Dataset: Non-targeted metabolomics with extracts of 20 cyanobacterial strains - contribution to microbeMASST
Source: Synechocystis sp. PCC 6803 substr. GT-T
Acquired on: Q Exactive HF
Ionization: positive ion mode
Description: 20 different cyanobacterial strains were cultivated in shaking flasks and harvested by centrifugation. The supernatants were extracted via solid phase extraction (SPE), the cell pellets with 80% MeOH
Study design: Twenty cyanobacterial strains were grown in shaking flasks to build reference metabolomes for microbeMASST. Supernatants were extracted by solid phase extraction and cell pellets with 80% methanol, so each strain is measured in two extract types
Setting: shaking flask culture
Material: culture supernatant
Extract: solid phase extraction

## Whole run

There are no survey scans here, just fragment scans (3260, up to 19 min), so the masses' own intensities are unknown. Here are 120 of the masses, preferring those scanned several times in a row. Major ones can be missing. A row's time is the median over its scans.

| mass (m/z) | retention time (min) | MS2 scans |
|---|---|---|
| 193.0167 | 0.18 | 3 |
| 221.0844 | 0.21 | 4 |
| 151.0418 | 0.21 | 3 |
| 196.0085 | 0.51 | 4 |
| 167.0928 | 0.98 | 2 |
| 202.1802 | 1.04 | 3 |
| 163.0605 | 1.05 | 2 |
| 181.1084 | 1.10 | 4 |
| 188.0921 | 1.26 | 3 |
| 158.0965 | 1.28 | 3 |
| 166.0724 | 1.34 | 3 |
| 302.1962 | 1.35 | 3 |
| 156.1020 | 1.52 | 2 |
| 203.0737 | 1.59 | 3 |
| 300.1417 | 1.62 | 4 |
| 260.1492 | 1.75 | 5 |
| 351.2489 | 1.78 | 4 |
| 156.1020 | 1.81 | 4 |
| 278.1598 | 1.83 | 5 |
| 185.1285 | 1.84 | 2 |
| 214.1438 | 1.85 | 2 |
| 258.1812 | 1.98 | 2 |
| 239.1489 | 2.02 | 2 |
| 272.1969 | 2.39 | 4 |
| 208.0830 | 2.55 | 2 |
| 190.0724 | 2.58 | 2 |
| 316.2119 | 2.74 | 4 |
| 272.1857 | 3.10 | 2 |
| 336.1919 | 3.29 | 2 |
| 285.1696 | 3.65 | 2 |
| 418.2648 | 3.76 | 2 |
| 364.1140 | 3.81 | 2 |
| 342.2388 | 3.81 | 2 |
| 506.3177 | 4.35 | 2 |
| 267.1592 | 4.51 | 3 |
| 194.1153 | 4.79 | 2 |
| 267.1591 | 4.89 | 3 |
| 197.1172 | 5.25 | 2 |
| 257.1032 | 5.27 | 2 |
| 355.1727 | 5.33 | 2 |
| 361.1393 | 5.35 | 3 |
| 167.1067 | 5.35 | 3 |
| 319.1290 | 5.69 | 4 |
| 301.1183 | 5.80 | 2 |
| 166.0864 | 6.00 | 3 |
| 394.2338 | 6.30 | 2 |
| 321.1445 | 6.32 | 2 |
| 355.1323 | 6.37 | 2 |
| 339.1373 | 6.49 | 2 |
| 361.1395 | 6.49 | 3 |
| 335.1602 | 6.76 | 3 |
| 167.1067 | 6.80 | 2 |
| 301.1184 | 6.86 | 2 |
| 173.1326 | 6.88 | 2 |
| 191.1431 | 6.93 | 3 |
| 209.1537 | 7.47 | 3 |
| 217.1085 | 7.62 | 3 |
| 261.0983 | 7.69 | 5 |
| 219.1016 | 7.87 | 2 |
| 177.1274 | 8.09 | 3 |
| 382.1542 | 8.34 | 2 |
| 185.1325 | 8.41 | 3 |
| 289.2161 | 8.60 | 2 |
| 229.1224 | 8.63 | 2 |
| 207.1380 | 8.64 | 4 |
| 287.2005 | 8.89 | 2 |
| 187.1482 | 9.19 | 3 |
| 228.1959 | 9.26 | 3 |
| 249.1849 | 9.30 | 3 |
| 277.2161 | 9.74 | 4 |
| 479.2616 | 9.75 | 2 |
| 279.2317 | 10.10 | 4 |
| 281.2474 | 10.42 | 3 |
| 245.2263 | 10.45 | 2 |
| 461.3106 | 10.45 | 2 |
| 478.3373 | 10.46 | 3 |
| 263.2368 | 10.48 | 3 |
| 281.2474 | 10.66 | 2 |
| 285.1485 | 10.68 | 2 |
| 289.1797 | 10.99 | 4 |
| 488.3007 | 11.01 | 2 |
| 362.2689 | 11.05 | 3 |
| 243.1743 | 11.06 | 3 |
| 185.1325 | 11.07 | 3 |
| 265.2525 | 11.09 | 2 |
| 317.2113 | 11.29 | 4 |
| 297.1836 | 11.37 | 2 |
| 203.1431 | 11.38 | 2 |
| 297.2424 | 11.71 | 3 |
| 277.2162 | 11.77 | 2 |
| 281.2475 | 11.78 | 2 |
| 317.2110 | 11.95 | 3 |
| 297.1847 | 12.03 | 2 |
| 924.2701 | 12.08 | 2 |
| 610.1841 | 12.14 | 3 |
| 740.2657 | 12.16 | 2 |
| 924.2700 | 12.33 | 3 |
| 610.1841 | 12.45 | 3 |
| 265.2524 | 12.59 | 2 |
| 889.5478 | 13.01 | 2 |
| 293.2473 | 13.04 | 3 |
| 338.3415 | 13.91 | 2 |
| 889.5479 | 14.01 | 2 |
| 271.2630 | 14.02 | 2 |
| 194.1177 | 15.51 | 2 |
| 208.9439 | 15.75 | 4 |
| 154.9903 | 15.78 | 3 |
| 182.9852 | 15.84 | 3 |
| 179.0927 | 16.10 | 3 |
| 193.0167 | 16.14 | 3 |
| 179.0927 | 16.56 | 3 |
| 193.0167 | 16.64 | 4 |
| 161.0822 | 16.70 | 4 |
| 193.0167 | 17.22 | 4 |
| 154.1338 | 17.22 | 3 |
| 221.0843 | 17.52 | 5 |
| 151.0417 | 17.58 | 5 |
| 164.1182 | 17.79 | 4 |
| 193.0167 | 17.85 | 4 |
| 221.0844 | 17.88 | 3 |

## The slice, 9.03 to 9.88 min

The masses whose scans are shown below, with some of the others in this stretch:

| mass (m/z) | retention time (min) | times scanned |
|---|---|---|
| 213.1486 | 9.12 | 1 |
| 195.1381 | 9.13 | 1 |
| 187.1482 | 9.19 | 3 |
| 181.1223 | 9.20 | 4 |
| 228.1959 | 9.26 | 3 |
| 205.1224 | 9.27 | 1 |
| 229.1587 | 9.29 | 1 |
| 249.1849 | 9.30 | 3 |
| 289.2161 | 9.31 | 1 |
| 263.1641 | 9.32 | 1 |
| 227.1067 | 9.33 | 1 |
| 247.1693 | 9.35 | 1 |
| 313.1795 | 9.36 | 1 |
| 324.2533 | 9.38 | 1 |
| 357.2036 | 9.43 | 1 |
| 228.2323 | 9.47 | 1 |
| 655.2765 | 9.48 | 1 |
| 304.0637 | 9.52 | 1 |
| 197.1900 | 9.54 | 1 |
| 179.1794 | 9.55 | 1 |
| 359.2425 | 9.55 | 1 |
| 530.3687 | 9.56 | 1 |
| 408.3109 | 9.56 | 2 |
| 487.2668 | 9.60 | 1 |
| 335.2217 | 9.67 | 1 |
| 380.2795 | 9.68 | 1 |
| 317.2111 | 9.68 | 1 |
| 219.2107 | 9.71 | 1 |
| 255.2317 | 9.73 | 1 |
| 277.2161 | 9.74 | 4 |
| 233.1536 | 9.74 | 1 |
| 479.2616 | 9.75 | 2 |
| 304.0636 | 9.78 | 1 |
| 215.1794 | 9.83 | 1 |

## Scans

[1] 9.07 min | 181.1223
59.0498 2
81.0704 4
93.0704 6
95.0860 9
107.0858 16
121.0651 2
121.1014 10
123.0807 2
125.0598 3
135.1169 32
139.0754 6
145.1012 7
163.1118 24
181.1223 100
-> Level 2: Dihydroactinidiolide | C11H16O2 | [M+H]+ | CC1(C)CCCC2(C)OC(=O)C=C12.
Assigned peaks: m/z 59.0498 C3H7O+ | m/z 81.0704 C6H9+ | m/z 93.0704 C7H9+ (loss of C4H8O2) | m/z 95.0860 C7H11+ (loss of C4H6O2) | m/z 107.0858 C8H11+ (loss of C3H6O2) | m/z 121.0651 C8H9O+ (loss of C3H8O) | m/z 121.1014 C9H13+ (loss of C2H4O2) | m/z 123.0807 C8H11O+ (loss of C3H6O) | m/z 125.0598 C7H9O2+ (loss of C4H8) | m/z 135.1169 C10H15+ (loss of CH2O2) | m/z 139.0754 C8H11O2+ (loss of C3H6) | m/z 145.1012 C11H13+ (loss of 2 H2O) | m/z 163.1118 C11H15O+ (loss of H2O) | m/z 181.1223 C11H17O2+ precursor

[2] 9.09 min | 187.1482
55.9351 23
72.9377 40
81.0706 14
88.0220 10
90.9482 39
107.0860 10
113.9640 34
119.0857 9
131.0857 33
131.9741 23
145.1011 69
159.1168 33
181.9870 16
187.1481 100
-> Composition C14H19+; not identified further. A better scan would help confirm this.

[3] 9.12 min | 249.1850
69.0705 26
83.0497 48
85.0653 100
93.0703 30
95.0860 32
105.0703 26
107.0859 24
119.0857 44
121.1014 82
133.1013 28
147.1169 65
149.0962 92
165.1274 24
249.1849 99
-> Composition C16H25O2+; not identified further. (p = 1.00).
Assigned peaks: m/z 69.0705 C5H9+ | m/z 83.0497 C5H7O+ | m/z 85.0653 C5H9O+ | m/z 93.0703 C7H9+ | m/z 95.0860 C7H11+ | m/z 105.0703 C8H9+ | m/z 107.0859 C8H11+ | m/z 119.0857 C9H11+ | m/z 121.1014 C9H13+ | m/z 133.1013 C10H13+ | m/z 147.1169 C11H15+ | m/z 149.0962 C10H13O+ | m/z 165.1274 C11H17O+ (loss of C5H8O) | m/z 249.1849 C16H25O2+ precursor

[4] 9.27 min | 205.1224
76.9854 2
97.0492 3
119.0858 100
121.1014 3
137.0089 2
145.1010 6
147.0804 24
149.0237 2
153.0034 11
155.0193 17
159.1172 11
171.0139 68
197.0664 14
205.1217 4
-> Composition C13H17O2+; not identified further. (p = 0.98).
Assigned peaks: m/z 119.0858 C9H11+ (loss of C4H6O2) | m/z 145.1010 C11H13+ (loss of C2H4O2) | m/z 147.0804 C10H11O+ (loss of C3H6O) | m/z 159.1172 C12H15+ (loss of CH2O2) | m/z 205.1217 C13H17O2+ precursor

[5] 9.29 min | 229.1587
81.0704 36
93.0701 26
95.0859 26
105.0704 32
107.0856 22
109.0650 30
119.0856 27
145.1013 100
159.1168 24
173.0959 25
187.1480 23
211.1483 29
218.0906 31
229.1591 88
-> Composition C16H21O+; not identified further. (p = 0.99).
Assigned peaks: m/z 81.0704 C6H9+ | m/z 93.0701 C7H9+ | m/z 95.0859 C7H11+ | m/z 105.0704 C8H9+ | m/z 107.0856 C8H11+ | m/z 109.0650 C7H9O+ | m/z 119.0856 C9H11+ | m/z 145.1013 C11H13+ (loss of C5H8O) | m/z 159.1168 C12H15+ (loss of C4H6O) | m/z 173.0959 C12H13O+ (loss of C4H8) | m/z 187.1480 C14H19+ (loss of C2H2O) | m/z 211.1483 C16H19+ (loss of H2O) | m/z 229.1591 C16H21O+ precursor

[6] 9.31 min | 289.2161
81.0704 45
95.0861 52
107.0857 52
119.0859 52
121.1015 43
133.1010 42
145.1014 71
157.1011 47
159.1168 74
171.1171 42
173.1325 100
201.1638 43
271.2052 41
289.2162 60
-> Likely formula C19H28O2 ([M+H]+, ion C19H29O2+). (p = 0.78).
Assigned peaks: m/z 81.0704 C6H9+ | m/z 95.0861 C7H11+ | m/z 107.0857 C8H11+ | m/z 119.0859 C9H11+ | m/z 121.1015 C9H13+ | m/z 133.1010 C10H13+ | m/z 145.1014 C11H13+ | m/z 157.1011 C12H13+ | m/z 159.1168 C12H15+ | m/z 171.1171 C13H15+ | m/z 173.1325 C13H17+ | m/z 201.1638 C15H21+ (loss of C4H8O2) | m/z 289.2162 C19H29O2+ precursor

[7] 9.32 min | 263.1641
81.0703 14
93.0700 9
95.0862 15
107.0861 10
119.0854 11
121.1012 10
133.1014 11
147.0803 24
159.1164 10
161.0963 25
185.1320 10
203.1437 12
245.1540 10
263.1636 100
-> Composition C16H23O3+; not identified further. (p = 1.00).
Assigned peaks: m/z 81.0703 C6H9+ | m/z 93.0700 C7H9+ | m/z 95.0862 C7H11+ | m/z 107.0861 C8H11+ | m/z 119.0854 C9H11+ | m/z 121.1012 C9H13+ | m/z 133.1014 C10H13+ | m/z 147.0803 C10H11O+ | m/z 159.1164 C12H15+ | m/z 161.0963 C11H13O+ | m/z 185.1320 C14H17+ (loss of C2H6O3) | m/z 203.1437 C14H19O+ (loss of C2H4O2) | m/z 245.1540 C16H21O2+ (loss of H2O) | m/z 263.1636 C16H23O3+ precursor

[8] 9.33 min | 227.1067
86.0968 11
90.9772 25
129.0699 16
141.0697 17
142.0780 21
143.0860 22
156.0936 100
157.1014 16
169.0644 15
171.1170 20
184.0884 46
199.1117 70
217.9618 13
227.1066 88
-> Precursor ion composition C15H15O2+; no structure assigned.
Assigned peaks: m/z 129.0699 C10H9+ (loss of C5H6O2) | m/z 141.0697 C11H9+ (loss of C4H6O2) | m/z 142.0780 C11H10+• | m/z 143.0860 C11H11+ (loss of C4H4O2) | m/z 156.0936 C12H12+• | m/z 157.1014 C12H13+ (loss of C3H2O2) | m/z 169.0644 C12H9O+ (loss of C3H6O) | m/z 171.1170 C13H15+ (loss of C2O2) | m/z 184.0884 C13H12O+• | m/z 199.1117 C14H15O+ (loss of CO) | m/z 227.1066 C15H15O2+ precursor

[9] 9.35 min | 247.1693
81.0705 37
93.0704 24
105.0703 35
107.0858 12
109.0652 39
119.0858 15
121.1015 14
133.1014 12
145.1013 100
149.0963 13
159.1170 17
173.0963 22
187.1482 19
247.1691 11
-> Composition C16H23O2+; not identified further. (p = 1.00).
Assigned peaks: m/z 81.0705 C6H9+ | m/z 93.0704 C7H9+ | m/z 105.0703 C8H9+ | m/z 107.0858 C8H11+ | m/z 109.0652 C7H9O+ | m/z 119.0858 C9H11+ | m/z 121.1015 C9H13+ | m/z 133.1014 C10H13+ | m/z 145.1013 C11H13+ | m/z 149.0963 C10H13O+ (loss of C6H10O) | m/z 159.1170 C12H15+ (loss of C4H8O2) | m/z 173.0963 C12H13O+ (loss of C4H10O) | m/z 187.1482 C14H19+ (loss of C2H4O2) | m/z 247.1691 C16H23O2+ precursor

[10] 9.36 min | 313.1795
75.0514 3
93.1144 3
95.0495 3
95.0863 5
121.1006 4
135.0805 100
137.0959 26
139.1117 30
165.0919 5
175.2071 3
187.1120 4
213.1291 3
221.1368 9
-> Composition C20H25O3+; not identified further. (p = 0.91).
Assigned peaks: m/z 95.0863 C7H11+ | m/z 135.0805 C9H11O+ | m/z 137.0959 C9H13O+ | m/z 139.1117 C9H15O+ | m/z 165.0919 C10H13O2+ | m/z 187.1120 C13H15O+

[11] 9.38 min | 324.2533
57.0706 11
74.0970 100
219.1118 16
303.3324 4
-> Composition C19H34NO3+; not identified further. (p = 0.98).
Assigned peaks: m/z 57.0706 C4H9+ | m/z 74.0970 C4H12N+

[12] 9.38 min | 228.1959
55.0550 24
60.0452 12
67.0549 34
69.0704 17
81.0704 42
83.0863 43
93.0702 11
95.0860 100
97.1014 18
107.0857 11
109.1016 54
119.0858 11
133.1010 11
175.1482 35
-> Composition C13H26NO2+; not identified further. (p = 1.00).
Assigned peaks: m/z 55.0550 C4H7+ | m/z 60.0452 C2H6NO+ | m/z 67.0549 C5H7+ | m/z 69.0704 C5H9+ | m/z 81.0704 C6H9+ | m/z 83.0863 C6H11+ | m/z 93.0702 C7H9+ | m/z 95.0860 C7H11+ | m/z 97.1014 C7H13+ | m/z 107.0857 C8H11+ | m/z 109.1016 C8H13+ | m/z 119.0858 C9H11+ | m/z 133.1010 C10H13+ | m/z 175.1482 C13H19+ (loss of 2 H2O + NH3)

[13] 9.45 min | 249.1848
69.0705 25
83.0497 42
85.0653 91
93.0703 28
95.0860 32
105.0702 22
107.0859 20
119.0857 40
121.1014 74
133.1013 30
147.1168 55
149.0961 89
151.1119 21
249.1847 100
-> Composition C16H25O2+; not identified further. (p = 1.00).
Assigned peaks: m/z 69.0705 C5H9+ | m/z 83.0497 C5H7O+ | m/z 85.0653 C5H9O+ | m/z 93.0703 C7H9+ | m/z 95.0860 C7H11+ | m/z 105.0702 C8H9+ | m/z 107.0859 C8H11+ | m/z 119.0857 C9H11+ | m/z 121.1014 C9H13+ | m/z 133.1013 C10H13+ | m/z 147.1168 C11H15+ | m/z 149.0961 C10H13O+ | m/z 151.1119 C10H15O+ (loss of C6H10O) | m/z 249.1847 C16H25O2+ precursor

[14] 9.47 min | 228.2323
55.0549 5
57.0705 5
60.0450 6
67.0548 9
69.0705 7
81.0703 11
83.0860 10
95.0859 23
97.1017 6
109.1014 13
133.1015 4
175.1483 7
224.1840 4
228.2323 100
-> Likely formula C14H29NO ([M+H]+, ion C14H30NO+). (p = 0.83).
Assigned peaks: m/z 55.0549 C4H7+ | m/z 57.0705 C4H9+ | m/z 60.0450 C2H6NO+ | m/z 67.0548 C5H7+ | m/z 69.0705 C5H9+ | m/z 81.0703 C6H9+ | m/z 83.0860 C6H11+ | m/z 95.0859 C7H11+ | m/z 97.1017 C7H13+ | m/z 109.1014 C8H13+ | m/z 228.2323 C14H30NO+ precursor

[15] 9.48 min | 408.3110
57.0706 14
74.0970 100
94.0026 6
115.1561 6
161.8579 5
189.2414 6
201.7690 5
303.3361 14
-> Low-mass fragments fit 74.0970 C4H12N+. Tentative formulas, best first: C24H42NO4+ 0.43. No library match.

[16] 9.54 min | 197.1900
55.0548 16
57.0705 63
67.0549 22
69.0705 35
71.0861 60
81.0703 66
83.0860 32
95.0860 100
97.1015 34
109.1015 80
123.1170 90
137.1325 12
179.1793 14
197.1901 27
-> Composition C13H25O+; not identified further. (p = 0.92).
Assigned peaks: m/z 55.0548 C4H7+ | m/z 57.0705 C4H9+ | m/z 67.0549 C5H7+ | m/z 69.0705 C5H9+ | m/z 71.0861 C5H11+ | m/z 81.0703 C6H9+ | m/z 83.0860 C6H11+ | m/z 95.0860 C7H11+ | m/z 97.1015 C7H13+ | m/z 109.1015 C8H13+ (loss of C5H12O) | m/z 123.1170 C9H15+ (loss of C4H10O) | m/z 137.1325 C10H17+ (loss of C3H8O) | m/z 179.1793 C13H23+ (loss of H2O) | m/z 197.1901 C13H25O+ precursor

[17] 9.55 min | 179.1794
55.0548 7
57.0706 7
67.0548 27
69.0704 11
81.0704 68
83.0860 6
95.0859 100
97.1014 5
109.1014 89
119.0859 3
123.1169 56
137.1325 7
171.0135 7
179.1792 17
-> Composition C13H23+; not identified further. (p = 1.00).
Assigned peaks: m/z 55.0548 C4H7+ | m/z 57.0706 C4H9+ | m/z 67.0548 C5H7+ | m/z 69.0704 C5H9+ | m/z 81.0704 C6H9+ (loss of C7H14) | m/z 83.0860 C6H11+ (loss of C7H12) | m/z 95.0859 C7H11+ (loss of C6H12) | m/z 97.1014 C7H13+ (loss of C6H10) | m/z 109.1014 C8H13+ (loss of C5H10) | m/z 123.1169 C9H15+ (loss of C4H8) | m/z 137.1325 C10H17+ (loss of C3H6) | m/z 179.1792 C13H23+ precursor

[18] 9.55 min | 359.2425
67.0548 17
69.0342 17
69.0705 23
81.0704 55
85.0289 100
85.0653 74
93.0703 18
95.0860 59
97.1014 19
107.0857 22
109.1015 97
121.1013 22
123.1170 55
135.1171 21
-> Composition C19H35O6+; not identified further. (p = 0.99).
Assigned peaks: m/z 67.0548 C5H7+ | m/z 69.0342 C4H5O+ | m/z 69.0705 C5H9+ | m/z 81.0704 C6H9+ | m/z 85.0289 C4H5O2+ | m/z 85.0653 C5H9O+ | m/z 93.0703 C7H9+ | m/z 95.0860 C7H11+ | m/z 97.1014 C7H13+ | m/z 107.0857 C8H11+ | m/z 109.1015 C8H13+ | m/z 121.1013 C9H13+ | m/z 123.1170 C9H15+ | m/z 135.1171 C10H15+

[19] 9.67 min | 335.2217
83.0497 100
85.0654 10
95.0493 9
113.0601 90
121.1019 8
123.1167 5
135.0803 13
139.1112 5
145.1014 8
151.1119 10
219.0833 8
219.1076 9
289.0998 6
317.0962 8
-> Composition C20H31O4+; not identified further. (p = 0.99).
Assigned peaks: m/z 83.0497 C5H7O+ | m/z 85.0654 C5H9O+ | m/z 95.0493 C6H7O+ | m/z 113.0601 C6H9O2+ | m/z 121.1019 C9H13+ | m/z 123.1167 C9H15+ | m/z 135.0803 C9H11O+ | m/z 139.1112 C9H15O+ | m/z 145.1014 C11H13+ | m/z 151.1119 C10H15O+

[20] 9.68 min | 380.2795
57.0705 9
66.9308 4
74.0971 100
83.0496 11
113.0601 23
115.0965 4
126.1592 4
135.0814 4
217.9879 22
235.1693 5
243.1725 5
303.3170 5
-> Composition C22H38NO4+; not identified further. (p = 0.93).
Assigned peaks: m/z 57.0705 C4H9+ | m/z 83.0496 C5H7O+ | m/z 113.0601 C6H9O2+ | m/z 135.0814 C9H11O+ | m/z 235.1693 C15H23O2+

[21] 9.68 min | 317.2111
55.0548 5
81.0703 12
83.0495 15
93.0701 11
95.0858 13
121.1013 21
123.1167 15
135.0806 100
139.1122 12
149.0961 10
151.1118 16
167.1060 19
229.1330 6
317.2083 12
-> Composition C20H29O3+; not identified further. (p = 1.00).
Assigned peaks: m/z 55.0548 C4H7+ | m/z 81.0703 C6H9+ | m/z 83.0495 C5H7O+ | m/z 93.0701 C7H9+ | m/z 95.0858 C7H11+ | m/z 121.1013 C9H13+ | m/z 123.1167 C9H15+ | m/z 135.0806 C9H11O+ | m/z 139.1122 C9H15O+ | m/z 149.0961 C10H13O+ | m/z 151.1118 C10H15O+ | m/z 317.2083 C20H29O3+ precursor

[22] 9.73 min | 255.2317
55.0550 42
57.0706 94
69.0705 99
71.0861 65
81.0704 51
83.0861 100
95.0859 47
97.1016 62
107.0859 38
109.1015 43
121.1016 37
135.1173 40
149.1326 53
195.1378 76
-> Composition C16H31O2+; not identified further. (p = 1.00).
Assigned peaks: m/z 55.0550 C4H7+ | m/z 57.0706 C4H9+ | m/z 69.0705 C5H9+ | m/z 71.0861 C5H11+ | m/z 81.0704 C6H9+ | m/z 83.0861 C6H11+ | m/z 95.0859 C7H11+ | m/z 97.1016 C7H13+ | m/z 107.0859 C8H11+ | m/z 109.1015 C8H13+ | m/z 121.1016 C9H13+ | m/z 135.1173 C10H15+

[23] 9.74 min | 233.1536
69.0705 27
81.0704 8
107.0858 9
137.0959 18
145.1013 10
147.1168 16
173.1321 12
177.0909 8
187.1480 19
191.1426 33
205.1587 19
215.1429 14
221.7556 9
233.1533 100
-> Composition C15H21O2+; not identified further. (p = 1.00).
Chance of each structure for C15H20O2 [M+H]+: CC(C=CC1=C(C)C(=O)CCC1(C)C)=CC=O (0.24) | none of these (0.76)
Assigned peaks: m/z 69.0705 C5H9+ | m/z 81.0704 C6H9+ | m/z 107.0858 C8H11+ | m/z 137.0959 C9H13O+ (loss of C6H8O) | m/z 145.1013 C11H13+ (loss of C4H8O2) | m/z 147.1168 C11H15+ (loss of C4H6O2) | m/z 173.1321 C13H17+ (loss of C2H4O2) | m/z 177.0909 C11H13O2+ (loss of C4H8) | m/z 187.1480 C14H19+ (loss of CH2O2) | m/z 191.1426 C13H19O+ (loss of C2H2O) | m/z 205.1587 C14H21O+ (loss of CO) | m/z 215.1429 C15H19O+ (loss of H2O) | m/z 233.1533 C15H21O2+ precursor

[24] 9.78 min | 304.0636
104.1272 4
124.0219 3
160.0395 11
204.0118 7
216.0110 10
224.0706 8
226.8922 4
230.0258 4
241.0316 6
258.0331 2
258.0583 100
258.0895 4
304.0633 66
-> Likely formula C15H13NO4S ([M+H]+, ion C15H14NO4S+). (p = 0.88).
Assigned peaks: m/z 160.0395 C9H6NO2+ | m/z 204.0118 C10H6NO2S+ | m/z 216.0110 C11H6NO2S+ (loss of C4H8O2) | m/z 224.0706 C14H10NO2+ (loss of CH4O2S) | m/z 241.0316 C14H9O2S+ (loss of CH5NO2) | m/z 258.0583 C14H12NO2S+ (loss of CH2O2) | m/z 304.0633 C15H14NO4S+ precursor

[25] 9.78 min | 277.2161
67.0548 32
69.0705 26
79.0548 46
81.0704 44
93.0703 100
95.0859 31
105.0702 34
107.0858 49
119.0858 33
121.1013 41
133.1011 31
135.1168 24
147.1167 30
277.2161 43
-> Composition C18H29O2+; not identified further. (p = 1.00).
Assigned peaks: m/z 67.0548 C5H7+ | m/z 69.0705 C5H9+ | m/z 79.0548 C6H7+ | m/z 81.0704 C6H9+ | m/z 93.0703 C7H9+ | m/z 95.0859 C7H11+ | m/z 105.0702 C8H9+ | m/z 107.0858 C8H11+ | m/z 119.0858 C9H11+ | m/z 121.1013 C9H13+ | m/z 133.1011 C10H13+ | m/z 135.1168 C10H15+ | m/z 147.1167 C11H15+ | m/z 277.2161 C18H29O2+ precursor

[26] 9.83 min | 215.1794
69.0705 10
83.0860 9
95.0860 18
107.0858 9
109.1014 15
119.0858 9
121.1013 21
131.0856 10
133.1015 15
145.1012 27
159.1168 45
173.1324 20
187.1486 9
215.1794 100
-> Composition C16H23+; not identified further. (p = 1.00).
Assigned peaks: m/z 69.0705 C5H9+ | m/z 83.0860 C6H11+ | m/z 95.0860 C7H11+ | m/z 107.0858 C8H11+ | m/z 109.1014 C8H13+ | m/z 119.0858 C9H11+ (loss of C7H12) | m/z 121.1013 C9H13+ (loss of C7H10) | m/z 131.0856 C10H11+ (loss of C6H12) | m/z 133.1015 C10H13+ (loss of C6H10) | m/z 145.1012 C11H13+ (loss of C5H10) | m/z 159.1168 C12H15+ (loss of C4H8) | m/z 173.1324 C13H17+ (loss of C3H6) | m/z 187.1486 C14H19+ (loss of C2H4) | m/z 215.1794 C16H23+ precursor

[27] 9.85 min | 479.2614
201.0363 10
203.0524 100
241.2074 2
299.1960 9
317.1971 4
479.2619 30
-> Likely formula C24H40O8 ([M+Na]+, ion C24H40NaO8+). (p = 0.99).
Assigned peaks: m/z 203.0524 C6H12NaO6+ | m/z 317.1971 C16H29O6+ | m/z 479.2619 C24H40NaO8+ precursor

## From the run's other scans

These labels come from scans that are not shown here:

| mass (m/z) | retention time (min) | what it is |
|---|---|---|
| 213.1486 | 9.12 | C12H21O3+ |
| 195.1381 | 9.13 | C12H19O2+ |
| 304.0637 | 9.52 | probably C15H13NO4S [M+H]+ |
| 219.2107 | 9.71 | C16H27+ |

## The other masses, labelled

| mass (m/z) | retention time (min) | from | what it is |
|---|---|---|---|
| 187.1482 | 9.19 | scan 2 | probably C14H19+ |
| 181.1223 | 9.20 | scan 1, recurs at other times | putatively Dihydroactinidiolide, C11H16O2 [M+H]+ (perhaps background, or a peak's tail) |
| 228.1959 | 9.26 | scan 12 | C13H26NO2+ |
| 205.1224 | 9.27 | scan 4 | C13H17O2+ |
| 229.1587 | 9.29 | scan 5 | C16H21O+ |
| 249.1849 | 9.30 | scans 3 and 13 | C16H25O2+ |
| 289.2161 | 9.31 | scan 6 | probably C19H28O2 [M+H]+ |
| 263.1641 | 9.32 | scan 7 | C16H23O3+ |
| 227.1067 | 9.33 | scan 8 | C15H15O2+ |
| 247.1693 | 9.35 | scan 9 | C16H23O2+ |
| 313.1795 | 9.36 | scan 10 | C20H25O3+ |
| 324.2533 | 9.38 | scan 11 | C19H34NO3+ |
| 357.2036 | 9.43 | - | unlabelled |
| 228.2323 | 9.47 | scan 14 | probably C14H29NO [M+H]+ |
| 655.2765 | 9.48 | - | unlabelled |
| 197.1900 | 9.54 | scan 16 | C13H25O+ |
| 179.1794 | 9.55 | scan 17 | C13H23+ |
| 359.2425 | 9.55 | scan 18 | C19H35O6+ |
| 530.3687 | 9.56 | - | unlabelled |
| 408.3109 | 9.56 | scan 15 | unlabelled |
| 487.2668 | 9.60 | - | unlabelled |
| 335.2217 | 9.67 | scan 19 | C20H31O4+ |
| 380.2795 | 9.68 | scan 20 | C22H38NO4+ |
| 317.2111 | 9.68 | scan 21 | C20H29O3+ |
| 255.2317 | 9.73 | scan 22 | C16H31O2+ |
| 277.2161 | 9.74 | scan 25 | C18H29O2+ |
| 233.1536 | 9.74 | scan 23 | C15H21O2+ |
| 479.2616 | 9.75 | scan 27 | probably C24H40O8 [M+Na]+ |
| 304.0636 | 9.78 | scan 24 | probably C15H13NO4S [M+H]+ |
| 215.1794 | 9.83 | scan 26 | C16H23+ |